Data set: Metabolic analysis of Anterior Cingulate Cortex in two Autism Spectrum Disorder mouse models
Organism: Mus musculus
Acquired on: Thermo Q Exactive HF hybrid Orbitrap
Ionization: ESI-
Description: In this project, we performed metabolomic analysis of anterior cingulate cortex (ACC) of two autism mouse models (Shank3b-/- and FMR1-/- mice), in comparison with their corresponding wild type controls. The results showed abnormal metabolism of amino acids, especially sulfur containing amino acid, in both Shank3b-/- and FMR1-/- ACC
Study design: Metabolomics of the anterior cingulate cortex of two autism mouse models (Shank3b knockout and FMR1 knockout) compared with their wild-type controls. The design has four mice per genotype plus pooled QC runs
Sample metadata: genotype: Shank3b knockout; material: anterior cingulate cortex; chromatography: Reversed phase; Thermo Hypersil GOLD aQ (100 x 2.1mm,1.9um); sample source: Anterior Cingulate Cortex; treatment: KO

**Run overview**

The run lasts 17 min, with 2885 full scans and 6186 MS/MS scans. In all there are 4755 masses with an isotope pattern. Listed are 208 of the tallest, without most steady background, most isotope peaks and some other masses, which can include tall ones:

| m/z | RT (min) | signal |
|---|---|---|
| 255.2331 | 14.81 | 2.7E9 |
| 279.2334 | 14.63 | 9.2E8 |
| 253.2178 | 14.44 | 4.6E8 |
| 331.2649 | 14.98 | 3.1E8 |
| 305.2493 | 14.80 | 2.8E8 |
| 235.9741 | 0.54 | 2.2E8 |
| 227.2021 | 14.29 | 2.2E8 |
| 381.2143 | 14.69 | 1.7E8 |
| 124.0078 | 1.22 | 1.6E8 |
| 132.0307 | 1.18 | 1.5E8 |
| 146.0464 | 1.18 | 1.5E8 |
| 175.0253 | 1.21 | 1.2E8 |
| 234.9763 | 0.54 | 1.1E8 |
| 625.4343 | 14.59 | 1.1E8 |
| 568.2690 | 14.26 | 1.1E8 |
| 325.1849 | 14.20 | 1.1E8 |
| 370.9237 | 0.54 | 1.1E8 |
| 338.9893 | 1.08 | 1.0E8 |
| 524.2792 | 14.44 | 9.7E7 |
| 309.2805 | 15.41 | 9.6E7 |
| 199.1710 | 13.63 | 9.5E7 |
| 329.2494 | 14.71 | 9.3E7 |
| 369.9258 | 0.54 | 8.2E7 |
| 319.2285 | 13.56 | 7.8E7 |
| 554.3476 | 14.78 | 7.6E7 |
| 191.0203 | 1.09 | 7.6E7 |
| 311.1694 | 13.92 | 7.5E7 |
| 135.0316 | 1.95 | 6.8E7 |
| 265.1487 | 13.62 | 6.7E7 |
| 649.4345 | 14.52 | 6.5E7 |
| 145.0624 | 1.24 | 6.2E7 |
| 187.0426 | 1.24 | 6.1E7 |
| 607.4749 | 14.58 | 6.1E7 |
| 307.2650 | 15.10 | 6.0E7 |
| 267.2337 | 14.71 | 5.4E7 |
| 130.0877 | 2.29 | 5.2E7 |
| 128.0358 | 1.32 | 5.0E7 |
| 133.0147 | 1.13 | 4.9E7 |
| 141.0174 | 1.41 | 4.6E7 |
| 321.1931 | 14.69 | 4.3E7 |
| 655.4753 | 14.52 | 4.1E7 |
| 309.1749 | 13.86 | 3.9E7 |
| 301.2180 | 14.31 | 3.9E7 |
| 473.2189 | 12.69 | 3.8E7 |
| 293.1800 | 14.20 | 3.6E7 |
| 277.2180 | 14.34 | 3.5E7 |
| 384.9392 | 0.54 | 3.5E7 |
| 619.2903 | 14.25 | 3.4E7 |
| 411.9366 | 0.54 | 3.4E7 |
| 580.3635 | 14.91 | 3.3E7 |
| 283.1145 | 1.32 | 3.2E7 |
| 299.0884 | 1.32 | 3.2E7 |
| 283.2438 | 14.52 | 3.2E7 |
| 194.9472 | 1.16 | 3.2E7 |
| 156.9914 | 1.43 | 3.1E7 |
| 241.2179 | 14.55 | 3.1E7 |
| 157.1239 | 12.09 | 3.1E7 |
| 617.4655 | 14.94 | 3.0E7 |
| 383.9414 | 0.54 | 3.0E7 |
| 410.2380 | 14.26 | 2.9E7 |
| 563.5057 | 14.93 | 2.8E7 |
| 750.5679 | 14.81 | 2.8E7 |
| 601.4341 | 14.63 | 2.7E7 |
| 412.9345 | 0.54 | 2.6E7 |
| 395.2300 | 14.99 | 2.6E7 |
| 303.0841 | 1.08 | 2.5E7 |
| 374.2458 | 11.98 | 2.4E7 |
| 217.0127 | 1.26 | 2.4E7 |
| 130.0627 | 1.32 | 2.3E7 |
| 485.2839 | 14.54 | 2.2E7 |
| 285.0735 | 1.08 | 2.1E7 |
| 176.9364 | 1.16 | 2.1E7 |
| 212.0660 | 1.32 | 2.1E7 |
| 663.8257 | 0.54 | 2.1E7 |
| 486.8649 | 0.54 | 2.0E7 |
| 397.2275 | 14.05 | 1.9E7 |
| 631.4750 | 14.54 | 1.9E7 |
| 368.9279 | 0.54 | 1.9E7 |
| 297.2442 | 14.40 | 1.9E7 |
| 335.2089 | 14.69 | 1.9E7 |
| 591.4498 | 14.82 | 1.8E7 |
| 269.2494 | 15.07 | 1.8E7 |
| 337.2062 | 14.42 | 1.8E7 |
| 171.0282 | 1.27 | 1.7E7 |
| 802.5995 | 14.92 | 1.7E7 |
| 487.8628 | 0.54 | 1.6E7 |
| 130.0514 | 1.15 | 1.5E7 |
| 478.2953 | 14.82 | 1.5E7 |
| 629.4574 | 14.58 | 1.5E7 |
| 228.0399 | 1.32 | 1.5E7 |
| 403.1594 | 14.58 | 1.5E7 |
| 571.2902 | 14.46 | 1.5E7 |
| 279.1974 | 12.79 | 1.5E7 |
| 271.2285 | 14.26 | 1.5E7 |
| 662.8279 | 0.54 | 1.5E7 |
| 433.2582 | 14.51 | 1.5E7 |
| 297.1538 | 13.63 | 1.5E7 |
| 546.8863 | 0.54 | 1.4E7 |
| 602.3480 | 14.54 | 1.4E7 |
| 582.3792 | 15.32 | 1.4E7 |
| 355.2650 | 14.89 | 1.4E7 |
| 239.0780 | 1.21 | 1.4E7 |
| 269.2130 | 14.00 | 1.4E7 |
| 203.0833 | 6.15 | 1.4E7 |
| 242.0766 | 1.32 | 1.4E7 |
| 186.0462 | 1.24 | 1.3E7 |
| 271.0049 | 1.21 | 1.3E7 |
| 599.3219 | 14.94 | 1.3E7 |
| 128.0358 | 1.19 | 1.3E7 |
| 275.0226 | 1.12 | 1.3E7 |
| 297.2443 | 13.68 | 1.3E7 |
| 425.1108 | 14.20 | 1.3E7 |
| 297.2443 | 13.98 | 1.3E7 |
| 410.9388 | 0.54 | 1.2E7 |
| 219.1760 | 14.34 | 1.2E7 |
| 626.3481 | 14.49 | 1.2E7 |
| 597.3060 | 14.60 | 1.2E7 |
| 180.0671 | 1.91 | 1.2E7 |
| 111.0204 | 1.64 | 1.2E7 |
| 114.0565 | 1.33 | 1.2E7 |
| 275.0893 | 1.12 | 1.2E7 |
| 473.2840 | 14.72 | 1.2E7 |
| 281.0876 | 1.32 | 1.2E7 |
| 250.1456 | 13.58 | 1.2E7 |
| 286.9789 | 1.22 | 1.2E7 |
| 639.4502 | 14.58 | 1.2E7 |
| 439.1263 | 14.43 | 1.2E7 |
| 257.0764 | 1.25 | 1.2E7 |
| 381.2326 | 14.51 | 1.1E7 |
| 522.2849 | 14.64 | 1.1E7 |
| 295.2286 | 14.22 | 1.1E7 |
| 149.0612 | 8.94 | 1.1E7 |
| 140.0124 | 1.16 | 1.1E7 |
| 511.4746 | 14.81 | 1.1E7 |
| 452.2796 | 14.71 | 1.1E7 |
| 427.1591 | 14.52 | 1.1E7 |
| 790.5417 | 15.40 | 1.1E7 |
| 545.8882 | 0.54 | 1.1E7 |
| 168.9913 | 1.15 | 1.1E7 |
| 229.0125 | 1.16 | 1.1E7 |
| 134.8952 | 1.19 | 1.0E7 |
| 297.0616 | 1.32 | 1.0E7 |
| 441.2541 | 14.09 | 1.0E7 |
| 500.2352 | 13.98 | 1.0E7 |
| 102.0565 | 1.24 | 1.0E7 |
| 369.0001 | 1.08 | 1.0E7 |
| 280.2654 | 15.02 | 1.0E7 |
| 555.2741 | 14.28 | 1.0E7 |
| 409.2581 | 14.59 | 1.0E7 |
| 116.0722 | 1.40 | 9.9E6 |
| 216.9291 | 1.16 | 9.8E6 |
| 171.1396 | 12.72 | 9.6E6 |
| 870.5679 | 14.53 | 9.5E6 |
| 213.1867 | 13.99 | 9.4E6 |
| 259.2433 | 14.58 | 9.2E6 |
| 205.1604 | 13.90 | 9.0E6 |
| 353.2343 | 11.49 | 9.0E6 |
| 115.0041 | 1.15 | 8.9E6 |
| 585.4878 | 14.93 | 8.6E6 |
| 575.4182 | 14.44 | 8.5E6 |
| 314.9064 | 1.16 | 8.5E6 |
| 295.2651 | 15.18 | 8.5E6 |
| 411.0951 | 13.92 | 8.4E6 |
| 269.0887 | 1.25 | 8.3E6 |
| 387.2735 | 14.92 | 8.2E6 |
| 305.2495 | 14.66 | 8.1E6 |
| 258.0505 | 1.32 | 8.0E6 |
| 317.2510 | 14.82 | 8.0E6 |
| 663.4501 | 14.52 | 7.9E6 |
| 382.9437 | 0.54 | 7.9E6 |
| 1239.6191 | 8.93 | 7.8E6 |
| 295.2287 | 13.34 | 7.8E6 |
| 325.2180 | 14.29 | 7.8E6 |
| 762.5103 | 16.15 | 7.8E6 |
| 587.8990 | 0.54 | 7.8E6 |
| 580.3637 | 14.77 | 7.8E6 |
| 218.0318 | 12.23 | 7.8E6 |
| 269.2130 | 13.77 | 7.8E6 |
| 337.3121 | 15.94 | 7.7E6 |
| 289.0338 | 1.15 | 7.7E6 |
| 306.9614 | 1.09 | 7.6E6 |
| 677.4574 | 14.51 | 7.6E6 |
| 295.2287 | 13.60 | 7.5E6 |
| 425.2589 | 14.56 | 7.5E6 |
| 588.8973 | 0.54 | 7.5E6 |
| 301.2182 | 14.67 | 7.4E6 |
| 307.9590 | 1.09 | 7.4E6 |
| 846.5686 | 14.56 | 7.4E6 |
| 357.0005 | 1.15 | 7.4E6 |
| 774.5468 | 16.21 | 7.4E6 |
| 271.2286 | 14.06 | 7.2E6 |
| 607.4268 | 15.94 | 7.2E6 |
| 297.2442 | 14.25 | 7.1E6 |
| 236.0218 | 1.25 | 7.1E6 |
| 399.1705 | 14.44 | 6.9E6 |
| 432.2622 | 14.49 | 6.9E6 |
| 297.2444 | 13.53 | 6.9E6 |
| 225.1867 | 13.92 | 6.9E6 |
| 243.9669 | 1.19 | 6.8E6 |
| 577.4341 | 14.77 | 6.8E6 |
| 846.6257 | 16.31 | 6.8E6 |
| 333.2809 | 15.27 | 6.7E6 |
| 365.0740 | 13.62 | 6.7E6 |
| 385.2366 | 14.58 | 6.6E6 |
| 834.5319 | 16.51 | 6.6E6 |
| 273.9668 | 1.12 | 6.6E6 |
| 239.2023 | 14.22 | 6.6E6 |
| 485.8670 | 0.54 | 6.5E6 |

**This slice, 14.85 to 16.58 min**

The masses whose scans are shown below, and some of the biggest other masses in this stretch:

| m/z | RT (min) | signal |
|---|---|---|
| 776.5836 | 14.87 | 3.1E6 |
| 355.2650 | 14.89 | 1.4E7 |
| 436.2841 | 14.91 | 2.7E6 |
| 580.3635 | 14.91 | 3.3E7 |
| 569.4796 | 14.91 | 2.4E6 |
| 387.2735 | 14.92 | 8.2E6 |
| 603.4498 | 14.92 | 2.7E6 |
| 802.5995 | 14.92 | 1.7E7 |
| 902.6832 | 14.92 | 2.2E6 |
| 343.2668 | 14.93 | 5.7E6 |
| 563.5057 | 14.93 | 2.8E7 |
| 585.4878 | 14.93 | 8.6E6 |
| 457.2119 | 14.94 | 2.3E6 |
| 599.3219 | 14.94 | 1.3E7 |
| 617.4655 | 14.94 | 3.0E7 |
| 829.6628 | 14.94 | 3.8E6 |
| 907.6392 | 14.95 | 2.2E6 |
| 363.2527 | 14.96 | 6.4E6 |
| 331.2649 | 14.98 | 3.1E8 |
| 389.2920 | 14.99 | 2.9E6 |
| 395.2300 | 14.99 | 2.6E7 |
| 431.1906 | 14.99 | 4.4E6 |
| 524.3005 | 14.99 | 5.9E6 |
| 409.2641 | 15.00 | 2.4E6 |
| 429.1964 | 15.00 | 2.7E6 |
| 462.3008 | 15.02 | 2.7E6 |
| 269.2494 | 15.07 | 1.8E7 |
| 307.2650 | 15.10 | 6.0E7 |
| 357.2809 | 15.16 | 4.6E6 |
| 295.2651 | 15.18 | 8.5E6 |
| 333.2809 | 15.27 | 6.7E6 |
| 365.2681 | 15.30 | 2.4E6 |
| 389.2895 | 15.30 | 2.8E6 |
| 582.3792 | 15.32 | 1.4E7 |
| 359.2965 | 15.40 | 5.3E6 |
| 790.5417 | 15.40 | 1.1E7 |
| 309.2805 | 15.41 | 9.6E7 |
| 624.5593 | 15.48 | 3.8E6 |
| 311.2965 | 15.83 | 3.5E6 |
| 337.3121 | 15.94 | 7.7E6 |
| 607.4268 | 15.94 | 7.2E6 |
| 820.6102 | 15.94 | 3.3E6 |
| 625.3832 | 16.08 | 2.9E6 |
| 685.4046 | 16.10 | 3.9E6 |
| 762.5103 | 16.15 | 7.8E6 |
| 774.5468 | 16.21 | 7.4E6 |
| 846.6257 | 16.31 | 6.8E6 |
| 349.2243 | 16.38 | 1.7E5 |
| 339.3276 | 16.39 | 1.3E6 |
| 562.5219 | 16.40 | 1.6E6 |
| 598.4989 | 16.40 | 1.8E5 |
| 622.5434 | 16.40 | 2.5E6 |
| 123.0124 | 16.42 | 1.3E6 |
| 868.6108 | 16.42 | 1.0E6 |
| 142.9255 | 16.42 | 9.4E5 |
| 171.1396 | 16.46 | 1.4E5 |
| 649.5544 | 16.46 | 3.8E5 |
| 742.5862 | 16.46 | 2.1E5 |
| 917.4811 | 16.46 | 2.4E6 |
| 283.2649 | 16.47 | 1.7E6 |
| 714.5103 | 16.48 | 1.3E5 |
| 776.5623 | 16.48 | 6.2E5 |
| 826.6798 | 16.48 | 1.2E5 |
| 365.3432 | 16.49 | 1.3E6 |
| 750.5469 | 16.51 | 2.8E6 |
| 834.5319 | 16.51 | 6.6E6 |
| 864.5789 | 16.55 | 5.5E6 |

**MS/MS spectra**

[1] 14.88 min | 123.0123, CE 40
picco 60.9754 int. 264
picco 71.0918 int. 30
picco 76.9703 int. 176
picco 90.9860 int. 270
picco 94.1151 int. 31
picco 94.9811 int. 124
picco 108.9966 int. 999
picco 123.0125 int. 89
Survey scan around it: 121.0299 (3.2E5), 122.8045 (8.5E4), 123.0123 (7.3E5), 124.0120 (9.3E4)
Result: Best ion formula, uncertain: C3H7O3S-.
Peak formulas, by exact mass:
- m/z 123.0125 C3H7O3S- (precursor)
- m/z 108.9966 C2H5O3S- (loss of CH2)
- m/z 94.9811 CH3O3S- (loss of C2H4)
- m/z 90.9860 C2H3O2S- (loss of CH4O)
- m/z 76.9703 CHO2S- (loss of C2H6O)
- m/z 60.9754 CHOS- (loss of C2H6O2)

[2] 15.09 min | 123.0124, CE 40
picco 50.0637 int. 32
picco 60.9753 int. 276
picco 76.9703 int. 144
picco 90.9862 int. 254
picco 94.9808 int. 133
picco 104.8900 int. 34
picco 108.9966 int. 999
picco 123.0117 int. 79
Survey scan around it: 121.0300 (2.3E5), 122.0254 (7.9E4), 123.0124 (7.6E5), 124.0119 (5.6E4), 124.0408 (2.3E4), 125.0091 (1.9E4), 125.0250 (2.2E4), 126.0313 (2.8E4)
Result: Best ion formula, uncertain: C3H7O3S-.
Peak formulas, by exact mass:
- m/z 123.0117 C3H7O3S- (precursor)
- m/z 108.9966 C2H5O3S- (loss of CH2)
- m/z 94.9808 CH3O3S- (loss of C2H4)
- m/z 90.9862 C2H3O2S- (loss of CH4O)
- m/z 76.9703 CHO2S- (loss of C2H6O)
- m/z 60.9753 CHOS- (loss of C2H6O2)

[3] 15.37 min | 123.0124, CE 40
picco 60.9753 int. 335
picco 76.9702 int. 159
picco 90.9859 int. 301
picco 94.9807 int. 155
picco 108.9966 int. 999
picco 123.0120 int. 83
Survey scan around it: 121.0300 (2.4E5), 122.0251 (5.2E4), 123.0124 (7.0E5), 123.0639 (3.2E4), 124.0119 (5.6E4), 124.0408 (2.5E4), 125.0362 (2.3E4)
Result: Best ion formula, uncertain: C3H7O3S-.
Peak formulas, by exact mass:
- m/z 123.0120 C3H7O3S- (precursor)
- m/z 108.9966 C2H5O3S- (loss of CH2)
- m/z 94.9807 CH3O3S- (loss of C2H4)
- m/z 90.9859 C2H3O2S- (loss of CH4O)
- m/z 76.9702 CHO2S- (loss of C2H6O)
- m/z 60.9753 CHOS- (loss of C2H6O2)

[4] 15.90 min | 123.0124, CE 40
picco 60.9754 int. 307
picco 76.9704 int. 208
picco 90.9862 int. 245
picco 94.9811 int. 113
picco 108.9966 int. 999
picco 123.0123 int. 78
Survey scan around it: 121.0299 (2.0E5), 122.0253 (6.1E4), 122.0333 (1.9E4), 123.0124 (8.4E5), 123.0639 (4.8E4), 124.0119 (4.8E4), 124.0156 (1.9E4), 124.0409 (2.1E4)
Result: Best ion formula, uncertain: C3H7O3S-.
Peak formulas, by exact mass:
- m/z 123.0123 C3H7O3S- (precursor)
- m/z 108.9966 C2H5O3S- (loss of CH2)
- m/z 94.9811 CH3O3S- (loss of C2H4)
- m/z 90.9862 C2H3O2S- (loss of CH4O)
- m/z 76.9704 CHO2S- (loss of C2H6O)
- m/z 60.9754 CHOS- (loss of C2H6O2)

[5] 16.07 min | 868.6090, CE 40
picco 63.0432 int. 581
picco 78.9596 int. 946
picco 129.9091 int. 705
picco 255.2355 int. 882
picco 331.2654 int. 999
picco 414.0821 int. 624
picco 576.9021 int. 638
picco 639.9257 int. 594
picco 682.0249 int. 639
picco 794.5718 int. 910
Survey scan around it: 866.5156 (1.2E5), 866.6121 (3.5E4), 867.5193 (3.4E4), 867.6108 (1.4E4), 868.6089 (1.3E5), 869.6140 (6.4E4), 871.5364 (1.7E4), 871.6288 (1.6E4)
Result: Best ion formula, uncertain: C48H87NO10P-.

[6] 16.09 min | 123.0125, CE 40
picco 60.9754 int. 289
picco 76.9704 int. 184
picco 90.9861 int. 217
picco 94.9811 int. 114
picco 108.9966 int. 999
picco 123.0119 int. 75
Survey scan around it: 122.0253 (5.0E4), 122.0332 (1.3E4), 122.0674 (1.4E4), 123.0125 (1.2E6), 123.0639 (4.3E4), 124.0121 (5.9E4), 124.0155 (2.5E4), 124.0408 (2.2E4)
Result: Best ion formula, uncertain: C3H7O3S-.
Peak formulas, by exact mass:
- m/z 123.0119 C3H7O3S- (precursor)
- m/z 108.9966 C2H5O3S- (loss of CH2)
- m/z 94.9811 CH3O3S- (loss of C2H4)
- m/z 90.9861 C2H3O2S- (loss of CH4O)
- m/z 76.9704 CHO2S- (loss of C2H6O)
- m/z 60.9754 CHOS- (loss of C2H6O2)

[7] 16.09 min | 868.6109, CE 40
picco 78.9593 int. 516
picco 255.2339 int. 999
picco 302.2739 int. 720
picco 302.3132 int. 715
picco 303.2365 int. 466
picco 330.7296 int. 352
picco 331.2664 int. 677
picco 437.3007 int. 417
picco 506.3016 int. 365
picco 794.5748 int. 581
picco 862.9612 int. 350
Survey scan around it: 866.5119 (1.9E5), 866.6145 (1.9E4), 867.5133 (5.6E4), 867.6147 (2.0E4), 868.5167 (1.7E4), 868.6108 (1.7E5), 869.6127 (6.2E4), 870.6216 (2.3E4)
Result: PC 16:0_22:4, C46H84NO8P, [M+CH3COO]-; phosphatidylcholine by its class-specific fragments.
Peak formulas, by exact mass:
- m/z 794.5748 C45H81NO8P- (loss of C3H6O2)
- m/z 331.2664 C22H35O2-
- m/z 255.2339 C16H31O2-
- m/z 78.9593 O3P-

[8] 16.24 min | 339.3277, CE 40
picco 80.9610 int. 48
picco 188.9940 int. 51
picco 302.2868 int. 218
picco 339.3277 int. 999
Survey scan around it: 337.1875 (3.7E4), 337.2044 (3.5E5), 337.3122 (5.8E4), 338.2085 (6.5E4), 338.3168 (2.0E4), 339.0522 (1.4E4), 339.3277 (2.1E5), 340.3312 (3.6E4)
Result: The ion is C22H43O2-.

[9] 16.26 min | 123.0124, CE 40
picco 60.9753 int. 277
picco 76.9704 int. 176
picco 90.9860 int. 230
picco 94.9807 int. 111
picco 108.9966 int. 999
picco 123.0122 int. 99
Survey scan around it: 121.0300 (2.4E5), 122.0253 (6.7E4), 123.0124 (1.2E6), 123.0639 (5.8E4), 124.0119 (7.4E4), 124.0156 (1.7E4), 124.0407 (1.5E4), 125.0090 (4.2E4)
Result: Best ion formula, uncertain: C3H7O3S-.
Peak formulas, by exact mass:
- m/z 123.0122 C3H7O3S- (precursor)
- m/z 108.9966 C2H5O3S- (loss of CH2)
- m/z 94.9807 CH3O3S- (loss of C2H4)
- m/z 90.9860 C2H3O2S- (loss of CH4O)
- m/z 76.9704 CHO2S- (loss of C2H6O)
- m/z 60.9753 CHOS- (loss of C2H6O2)

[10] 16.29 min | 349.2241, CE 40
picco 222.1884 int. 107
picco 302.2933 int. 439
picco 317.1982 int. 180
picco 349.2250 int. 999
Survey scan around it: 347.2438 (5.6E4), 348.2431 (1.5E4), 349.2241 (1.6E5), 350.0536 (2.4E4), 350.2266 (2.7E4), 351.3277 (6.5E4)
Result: Best ion formula, uncertain: C17H33O7-.

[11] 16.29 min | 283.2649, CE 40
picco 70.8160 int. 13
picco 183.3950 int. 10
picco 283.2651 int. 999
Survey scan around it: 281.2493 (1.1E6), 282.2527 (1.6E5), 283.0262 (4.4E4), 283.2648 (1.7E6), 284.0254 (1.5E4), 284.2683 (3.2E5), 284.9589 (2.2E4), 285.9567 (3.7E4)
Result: Best ion formula, uncertain: C18H35O2-. A better scan would help confirm this.

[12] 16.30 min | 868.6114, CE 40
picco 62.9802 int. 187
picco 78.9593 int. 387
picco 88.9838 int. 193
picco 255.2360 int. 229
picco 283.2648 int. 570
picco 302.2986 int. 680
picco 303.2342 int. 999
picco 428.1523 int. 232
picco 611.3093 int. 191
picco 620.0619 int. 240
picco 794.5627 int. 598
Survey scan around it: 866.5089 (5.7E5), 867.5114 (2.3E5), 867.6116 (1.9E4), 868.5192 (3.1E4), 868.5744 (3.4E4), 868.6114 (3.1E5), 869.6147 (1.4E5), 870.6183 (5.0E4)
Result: A weak lead: PC 38:4, C46H84NO8P, [M+CH3COO]-.
Peak formulas, by exact mass:
- m/z 303.2342 C20H31O2-
- m/z 283.2648 C18H35O2-
- m/z 78.9593 O3P-

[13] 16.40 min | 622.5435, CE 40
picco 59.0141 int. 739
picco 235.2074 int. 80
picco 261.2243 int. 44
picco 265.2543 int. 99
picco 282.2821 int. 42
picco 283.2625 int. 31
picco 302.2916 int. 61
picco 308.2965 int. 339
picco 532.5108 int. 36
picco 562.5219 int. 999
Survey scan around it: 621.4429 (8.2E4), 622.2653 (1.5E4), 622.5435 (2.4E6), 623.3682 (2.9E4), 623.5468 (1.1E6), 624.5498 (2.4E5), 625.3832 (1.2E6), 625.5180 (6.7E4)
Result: The ion is C38H72NO5-.
Peak formulas, by exact mass:
- m/z 562.5219 C36H68NO3- (loss of C2H4O2)
- m/z 308.2965 C20H38NO-
- m/z 282.2821 C18H36NO-
- m/z 265.2543 C18H33O-
- m/z 235.2074 C16H27O-
- m/z 59.0141 C2H3O2-

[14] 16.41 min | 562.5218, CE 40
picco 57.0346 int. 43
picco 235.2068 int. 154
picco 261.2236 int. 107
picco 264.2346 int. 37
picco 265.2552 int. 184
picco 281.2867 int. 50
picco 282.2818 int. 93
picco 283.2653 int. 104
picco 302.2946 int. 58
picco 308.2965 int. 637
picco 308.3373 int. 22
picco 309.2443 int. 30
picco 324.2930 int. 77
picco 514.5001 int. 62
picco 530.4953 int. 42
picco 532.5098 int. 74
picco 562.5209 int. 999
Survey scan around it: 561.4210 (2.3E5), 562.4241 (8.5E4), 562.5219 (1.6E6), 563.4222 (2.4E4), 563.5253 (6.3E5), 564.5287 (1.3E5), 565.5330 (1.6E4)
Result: Comes out with scan 13, and the two masses fit one molecule, C36H69NO3, as [M+CH3COO]- there and [M-H]- here. That would make the ion C36H68NO3-.
Peak formulas, by exact mass:
- m/z 562.5209 C36H68NO3- (precursor)
- m/z 530.4953 C35H64NO2- (loss of CH4O)
- m/z 514.5001 C35H64NO- (loss of CH4O2)
- m/z 309.2443 C19H33O3-
- m/z 308.2965 C20H38NO-
- m/z 283.2653 C18H35O2-
- m/z 282.2818 C18H36NO-
- m/z 281.2867 C19H37O-
- m/z 265.2552 C18H33O-
- m/z 264.2346 C17H30NO-
- m/z 261.2236 C18H29O-
- m/z 235.2068 C16H27O-
- m/z 57.0346 C3H5O-

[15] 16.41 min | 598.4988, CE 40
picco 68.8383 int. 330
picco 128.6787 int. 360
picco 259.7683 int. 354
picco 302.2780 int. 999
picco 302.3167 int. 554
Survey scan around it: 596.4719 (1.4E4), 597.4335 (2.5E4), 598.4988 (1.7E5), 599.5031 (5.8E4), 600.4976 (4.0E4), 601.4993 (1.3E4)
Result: Comes out with scan 13, and the two masses fit one molecule, C36H69NO3, as [M+CH3COO]- there and [M+Cl]- here. That would make the ion C36H69ClNO3-.

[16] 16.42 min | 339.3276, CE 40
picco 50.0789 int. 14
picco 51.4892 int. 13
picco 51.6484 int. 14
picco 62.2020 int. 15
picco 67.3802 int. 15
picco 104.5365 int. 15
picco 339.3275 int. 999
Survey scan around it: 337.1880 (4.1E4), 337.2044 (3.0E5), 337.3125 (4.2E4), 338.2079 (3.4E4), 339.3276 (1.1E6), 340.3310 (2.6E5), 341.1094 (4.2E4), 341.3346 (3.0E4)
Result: Best ion formula, uncertain: C22H43O2-. A better scan would help confirm this.

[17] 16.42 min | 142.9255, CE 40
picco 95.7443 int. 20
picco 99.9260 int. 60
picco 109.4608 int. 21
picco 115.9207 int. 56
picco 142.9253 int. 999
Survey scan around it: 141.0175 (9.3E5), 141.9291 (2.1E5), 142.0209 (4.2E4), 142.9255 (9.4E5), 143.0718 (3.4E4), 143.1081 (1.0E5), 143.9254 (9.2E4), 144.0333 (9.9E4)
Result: Best ion formula, uncertain: C3BrN2-.

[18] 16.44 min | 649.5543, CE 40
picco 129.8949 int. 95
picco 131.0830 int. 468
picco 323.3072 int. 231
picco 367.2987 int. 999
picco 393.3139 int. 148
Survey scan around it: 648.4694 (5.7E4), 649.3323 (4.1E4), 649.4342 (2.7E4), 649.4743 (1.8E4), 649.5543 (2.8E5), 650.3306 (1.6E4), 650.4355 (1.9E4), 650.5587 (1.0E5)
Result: C39H73N2O5-; most likely C39H74N2O5 as [M-H]-. No structure assigned.
Peak formulas, by exact mass:
- m/z 393.3139 C23H41N2O3-
- m/z 367.2987 C21H39N2O3-
- m/z 323.3072 C20H39N2O-
- m/z 131.0830 C5H11N2O2-
Chance of each structure for C39H74N2O5 [M-H]-:
- 0.11 CCCCCCCCC=CCCCCCCCC(=O)OC(CCCCCCCC)CCCCCCC(=O)NC(CCCN)C(=O)O
- 0.05 CCCCCCCCC=CCCCCCCCC(=O)OC(CCCCCCCCCCCCC)CC(=O)NC(CCCN)C(=O)O (in silico)
- 0.84 not listed

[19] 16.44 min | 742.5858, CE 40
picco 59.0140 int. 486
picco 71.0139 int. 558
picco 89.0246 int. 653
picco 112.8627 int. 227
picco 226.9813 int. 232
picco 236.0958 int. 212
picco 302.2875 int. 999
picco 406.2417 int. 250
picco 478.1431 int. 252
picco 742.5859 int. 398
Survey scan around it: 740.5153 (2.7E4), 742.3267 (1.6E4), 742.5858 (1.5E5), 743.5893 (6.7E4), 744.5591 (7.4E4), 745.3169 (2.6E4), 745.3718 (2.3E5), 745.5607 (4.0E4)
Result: Best ion formula, uncertain: C42H80NO9-.

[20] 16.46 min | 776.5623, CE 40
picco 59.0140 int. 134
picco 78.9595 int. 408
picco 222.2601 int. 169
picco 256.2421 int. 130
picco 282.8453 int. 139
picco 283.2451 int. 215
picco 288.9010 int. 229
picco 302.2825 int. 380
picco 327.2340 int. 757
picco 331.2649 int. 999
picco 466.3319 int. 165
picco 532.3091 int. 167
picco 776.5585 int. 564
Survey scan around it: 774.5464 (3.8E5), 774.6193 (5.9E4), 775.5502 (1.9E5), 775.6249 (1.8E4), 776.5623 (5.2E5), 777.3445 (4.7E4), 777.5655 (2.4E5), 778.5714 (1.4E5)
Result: C45H79NO7P-; most likely C45H80NO7P as [M-H]-. No structure assigned. Class: Glycerophospholipids.
Peak formulas, by exact mass:
- m/z 776.5585 C45H79NO7P- (precursor)
- m/z 466.3319 C23H49NO6P-
- m/z 331.2649 C22H35O2-
- m/z 327.2340 C22H31O2-
- m/z 78.9595 O3P-
- m/z 59.0140 C2H3O2-

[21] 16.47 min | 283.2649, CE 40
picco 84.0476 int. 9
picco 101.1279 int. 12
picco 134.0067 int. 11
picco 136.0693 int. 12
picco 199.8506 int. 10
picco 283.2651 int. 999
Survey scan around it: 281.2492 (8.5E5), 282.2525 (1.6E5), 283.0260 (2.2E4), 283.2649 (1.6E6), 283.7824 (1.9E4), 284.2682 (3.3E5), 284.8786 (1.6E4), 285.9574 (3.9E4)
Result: Best ion formula, uncertain: C18H35O2-. May be an in-source fragment.

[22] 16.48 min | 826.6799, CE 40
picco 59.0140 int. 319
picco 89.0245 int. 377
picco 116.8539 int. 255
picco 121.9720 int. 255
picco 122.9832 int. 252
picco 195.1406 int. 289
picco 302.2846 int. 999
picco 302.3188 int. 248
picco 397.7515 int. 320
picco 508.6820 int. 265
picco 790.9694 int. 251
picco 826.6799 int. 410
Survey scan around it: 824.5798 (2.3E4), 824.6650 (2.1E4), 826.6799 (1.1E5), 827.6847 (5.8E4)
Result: Best ion formula, uncertain: C48H92NO9-.
Peak formulas, by exact mass:
- m/z 826.6799 C48H92NO9- (precursor)
- m/z 195.1406 C12H19O2-
- m/z 89.0245 C3H5O3-
- m/z 59.0140 C2H3O2-

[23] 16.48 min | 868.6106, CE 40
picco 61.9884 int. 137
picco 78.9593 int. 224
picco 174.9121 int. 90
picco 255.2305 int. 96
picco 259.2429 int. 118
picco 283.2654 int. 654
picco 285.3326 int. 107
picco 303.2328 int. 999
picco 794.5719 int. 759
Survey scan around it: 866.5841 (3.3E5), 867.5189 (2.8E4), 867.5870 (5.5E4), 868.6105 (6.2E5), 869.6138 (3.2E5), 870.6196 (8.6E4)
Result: Level 3: PC 18:0_20:4 | C46H84NO8P | [M+CH3COO]-.
Peak formulas, by exact mass:
- m/z 794.5719 C45H81NO8P- (loss of C3H6O2)
- m/z 283.2654 C18H35O2-
- m/z 78.9593 O3P-

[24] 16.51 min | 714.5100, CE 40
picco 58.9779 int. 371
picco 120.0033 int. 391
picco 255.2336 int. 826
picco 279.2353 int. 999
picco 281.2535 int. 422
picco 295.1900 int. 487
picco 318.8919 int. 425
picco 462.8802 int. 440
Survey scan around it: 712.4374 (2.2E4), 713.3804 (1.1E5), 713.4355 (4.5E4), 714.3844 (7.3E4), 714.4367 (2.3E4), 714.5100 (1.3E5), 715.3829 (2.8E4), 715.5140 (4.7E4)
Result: The ion is C39H73NO8P-.

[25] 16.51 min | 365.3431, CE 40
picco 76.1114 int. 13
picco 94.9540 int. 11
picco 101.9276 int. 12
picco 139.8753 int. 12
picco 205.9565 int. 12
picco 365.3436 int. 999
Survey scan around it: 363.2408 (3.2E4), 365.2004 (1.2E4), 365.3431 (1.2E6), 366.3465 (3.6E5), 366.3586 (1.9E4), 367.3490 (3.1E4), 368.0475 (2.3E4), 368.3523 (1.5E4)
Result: Best ion formula, uncertain: C24H45O2-.

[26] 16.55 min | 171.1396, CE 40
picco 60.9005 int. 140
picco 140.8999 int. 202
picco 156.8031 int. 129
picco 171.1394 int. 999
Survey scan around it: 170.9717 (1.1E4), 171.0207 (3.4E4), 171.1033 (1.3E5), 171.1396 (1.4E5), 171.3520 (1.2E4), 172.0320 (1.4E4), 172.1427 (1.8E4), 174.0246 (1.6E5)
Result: The ion is C10H19O2-. The spectrum may be mixed.

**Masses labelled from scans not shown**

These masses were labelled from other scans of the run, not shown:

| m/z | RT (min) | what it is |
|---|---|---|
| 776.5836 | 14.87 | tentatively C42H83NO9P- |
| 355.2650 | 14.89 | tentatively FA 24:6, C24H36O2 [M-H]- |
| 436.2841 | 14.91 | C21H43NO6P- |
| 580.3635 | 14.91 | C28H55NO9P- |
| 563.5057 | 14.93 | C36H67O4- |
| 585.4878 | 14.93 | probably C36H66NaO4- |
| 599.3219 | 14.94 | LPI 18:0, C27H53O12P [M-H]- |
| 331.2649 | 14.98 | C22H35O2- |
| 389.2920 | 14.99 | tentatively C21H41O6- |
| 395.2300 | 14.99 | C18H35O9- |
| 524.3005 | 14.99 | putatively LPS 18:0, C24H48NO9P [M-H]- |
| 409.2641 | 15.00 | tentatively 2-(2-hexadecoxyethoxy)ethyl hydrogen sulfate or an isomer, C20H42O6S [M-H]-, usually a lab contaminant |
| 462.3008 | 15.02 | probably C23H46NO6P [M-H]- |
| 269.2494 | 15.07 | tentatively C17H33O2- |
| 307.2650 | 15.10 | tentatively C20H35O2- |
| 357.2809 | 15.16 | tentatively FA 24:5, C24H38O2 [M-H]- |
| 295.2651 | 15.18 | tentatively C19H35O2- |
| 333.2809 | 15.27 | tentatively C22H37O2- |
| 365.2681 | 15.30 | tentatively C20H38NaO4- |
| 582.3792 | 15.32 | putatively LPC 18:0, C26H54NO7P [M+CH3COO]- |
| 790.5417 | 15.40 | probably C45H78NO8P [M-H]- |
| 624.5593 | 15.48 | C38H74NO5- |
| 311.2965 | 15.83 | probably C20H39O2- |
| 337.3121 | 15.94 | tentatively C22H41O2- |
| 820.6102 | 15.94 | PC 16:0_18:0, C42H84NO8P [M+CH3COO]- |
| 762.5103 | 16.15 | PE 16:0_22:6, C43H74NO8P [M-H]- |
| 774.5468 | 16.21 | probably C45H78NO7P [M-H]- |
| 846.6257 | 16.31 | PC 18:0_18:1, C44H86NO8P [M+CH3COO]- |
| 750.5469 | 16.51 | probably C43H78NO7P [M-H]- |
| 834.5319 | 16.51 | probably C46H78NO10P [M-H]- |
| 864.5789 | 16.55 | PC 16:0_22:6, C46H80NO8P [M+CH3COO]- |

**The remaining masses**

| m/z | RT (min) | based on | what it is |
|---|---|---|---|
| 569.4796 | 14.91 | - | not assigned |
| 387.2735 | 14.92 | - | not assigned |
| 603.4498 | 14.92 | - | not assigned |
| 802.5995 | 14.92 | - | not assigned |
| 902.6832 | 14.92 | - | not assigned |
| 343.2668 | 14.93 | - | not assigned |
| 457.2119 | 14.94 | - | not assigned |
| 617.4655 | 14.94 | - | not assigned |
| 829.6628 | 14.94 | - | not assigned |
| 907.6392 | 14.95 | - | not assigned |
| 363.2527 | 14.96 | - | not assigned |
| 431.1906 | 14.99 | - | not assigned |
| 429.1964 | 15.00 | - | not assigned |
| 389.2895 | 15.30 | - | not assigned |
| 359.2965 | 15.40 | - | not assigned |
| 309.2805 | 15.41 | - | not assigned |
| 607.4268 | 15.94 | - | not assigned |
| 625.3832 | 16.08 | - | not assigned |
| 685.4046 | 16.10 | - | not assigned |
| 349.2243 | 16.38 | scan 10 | tentatively C17H33O7- |
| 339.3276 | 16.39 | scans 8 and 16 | probably C22H43O2- |
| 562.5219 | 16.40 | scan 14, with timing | probably [M-H]- of the molecule that gives 622.5434 (C36H69NO3) |
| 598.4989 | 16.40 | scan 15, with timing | probably [M+Cl]- of the molecule that gives 622.5434 (C36H69NO3) |
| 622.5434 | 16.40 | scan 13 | C38H72NO5-, which with 562.5219 and 598.4989 fits [M+CH3COO]- of C36H69NO3 |
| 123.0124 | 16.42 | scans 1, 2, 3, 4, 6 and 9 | tentatively C3H7O3S- |
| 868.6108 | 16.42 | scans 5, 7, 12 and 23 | PC 16:0_22:4, C46H84NO8P [M+CH3COO]- |
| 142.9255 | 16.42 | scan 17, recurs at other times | tentatively C3BrN2- (perhaps background, or a peak's tail) |
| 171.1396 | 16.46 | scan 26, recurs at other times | probably C10H19O2- (the spectrum may be mixed) (perhaps background, or a peak's tail) |
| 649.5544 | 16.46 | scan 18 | probably C39H74N2O5 [M-H]- |
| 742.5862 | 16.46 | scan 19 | tentatively C42H80NO9- |
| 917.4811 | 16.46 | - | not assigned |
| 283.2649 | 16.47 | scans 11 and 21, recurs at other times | tentatively C18H35O2- (perhaps background, or a peak's tail) |
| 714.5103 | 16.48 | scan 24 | probably C39H73NO8P- |
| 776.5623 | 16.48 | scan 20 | probably C45H80NO7P [M-H]- |
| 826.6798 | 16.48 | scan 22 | tentatively C48H92NO9- |
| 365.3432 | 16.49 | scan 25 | tentatively C24H45O2- |

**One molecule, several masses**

- At 16.40 min, 3 masses probably come from one molecule, C36H69NO3: 622.5434 [M+CH3COO]-, 562.5219 [M-H]- and 598.4989 [M+Cl]-.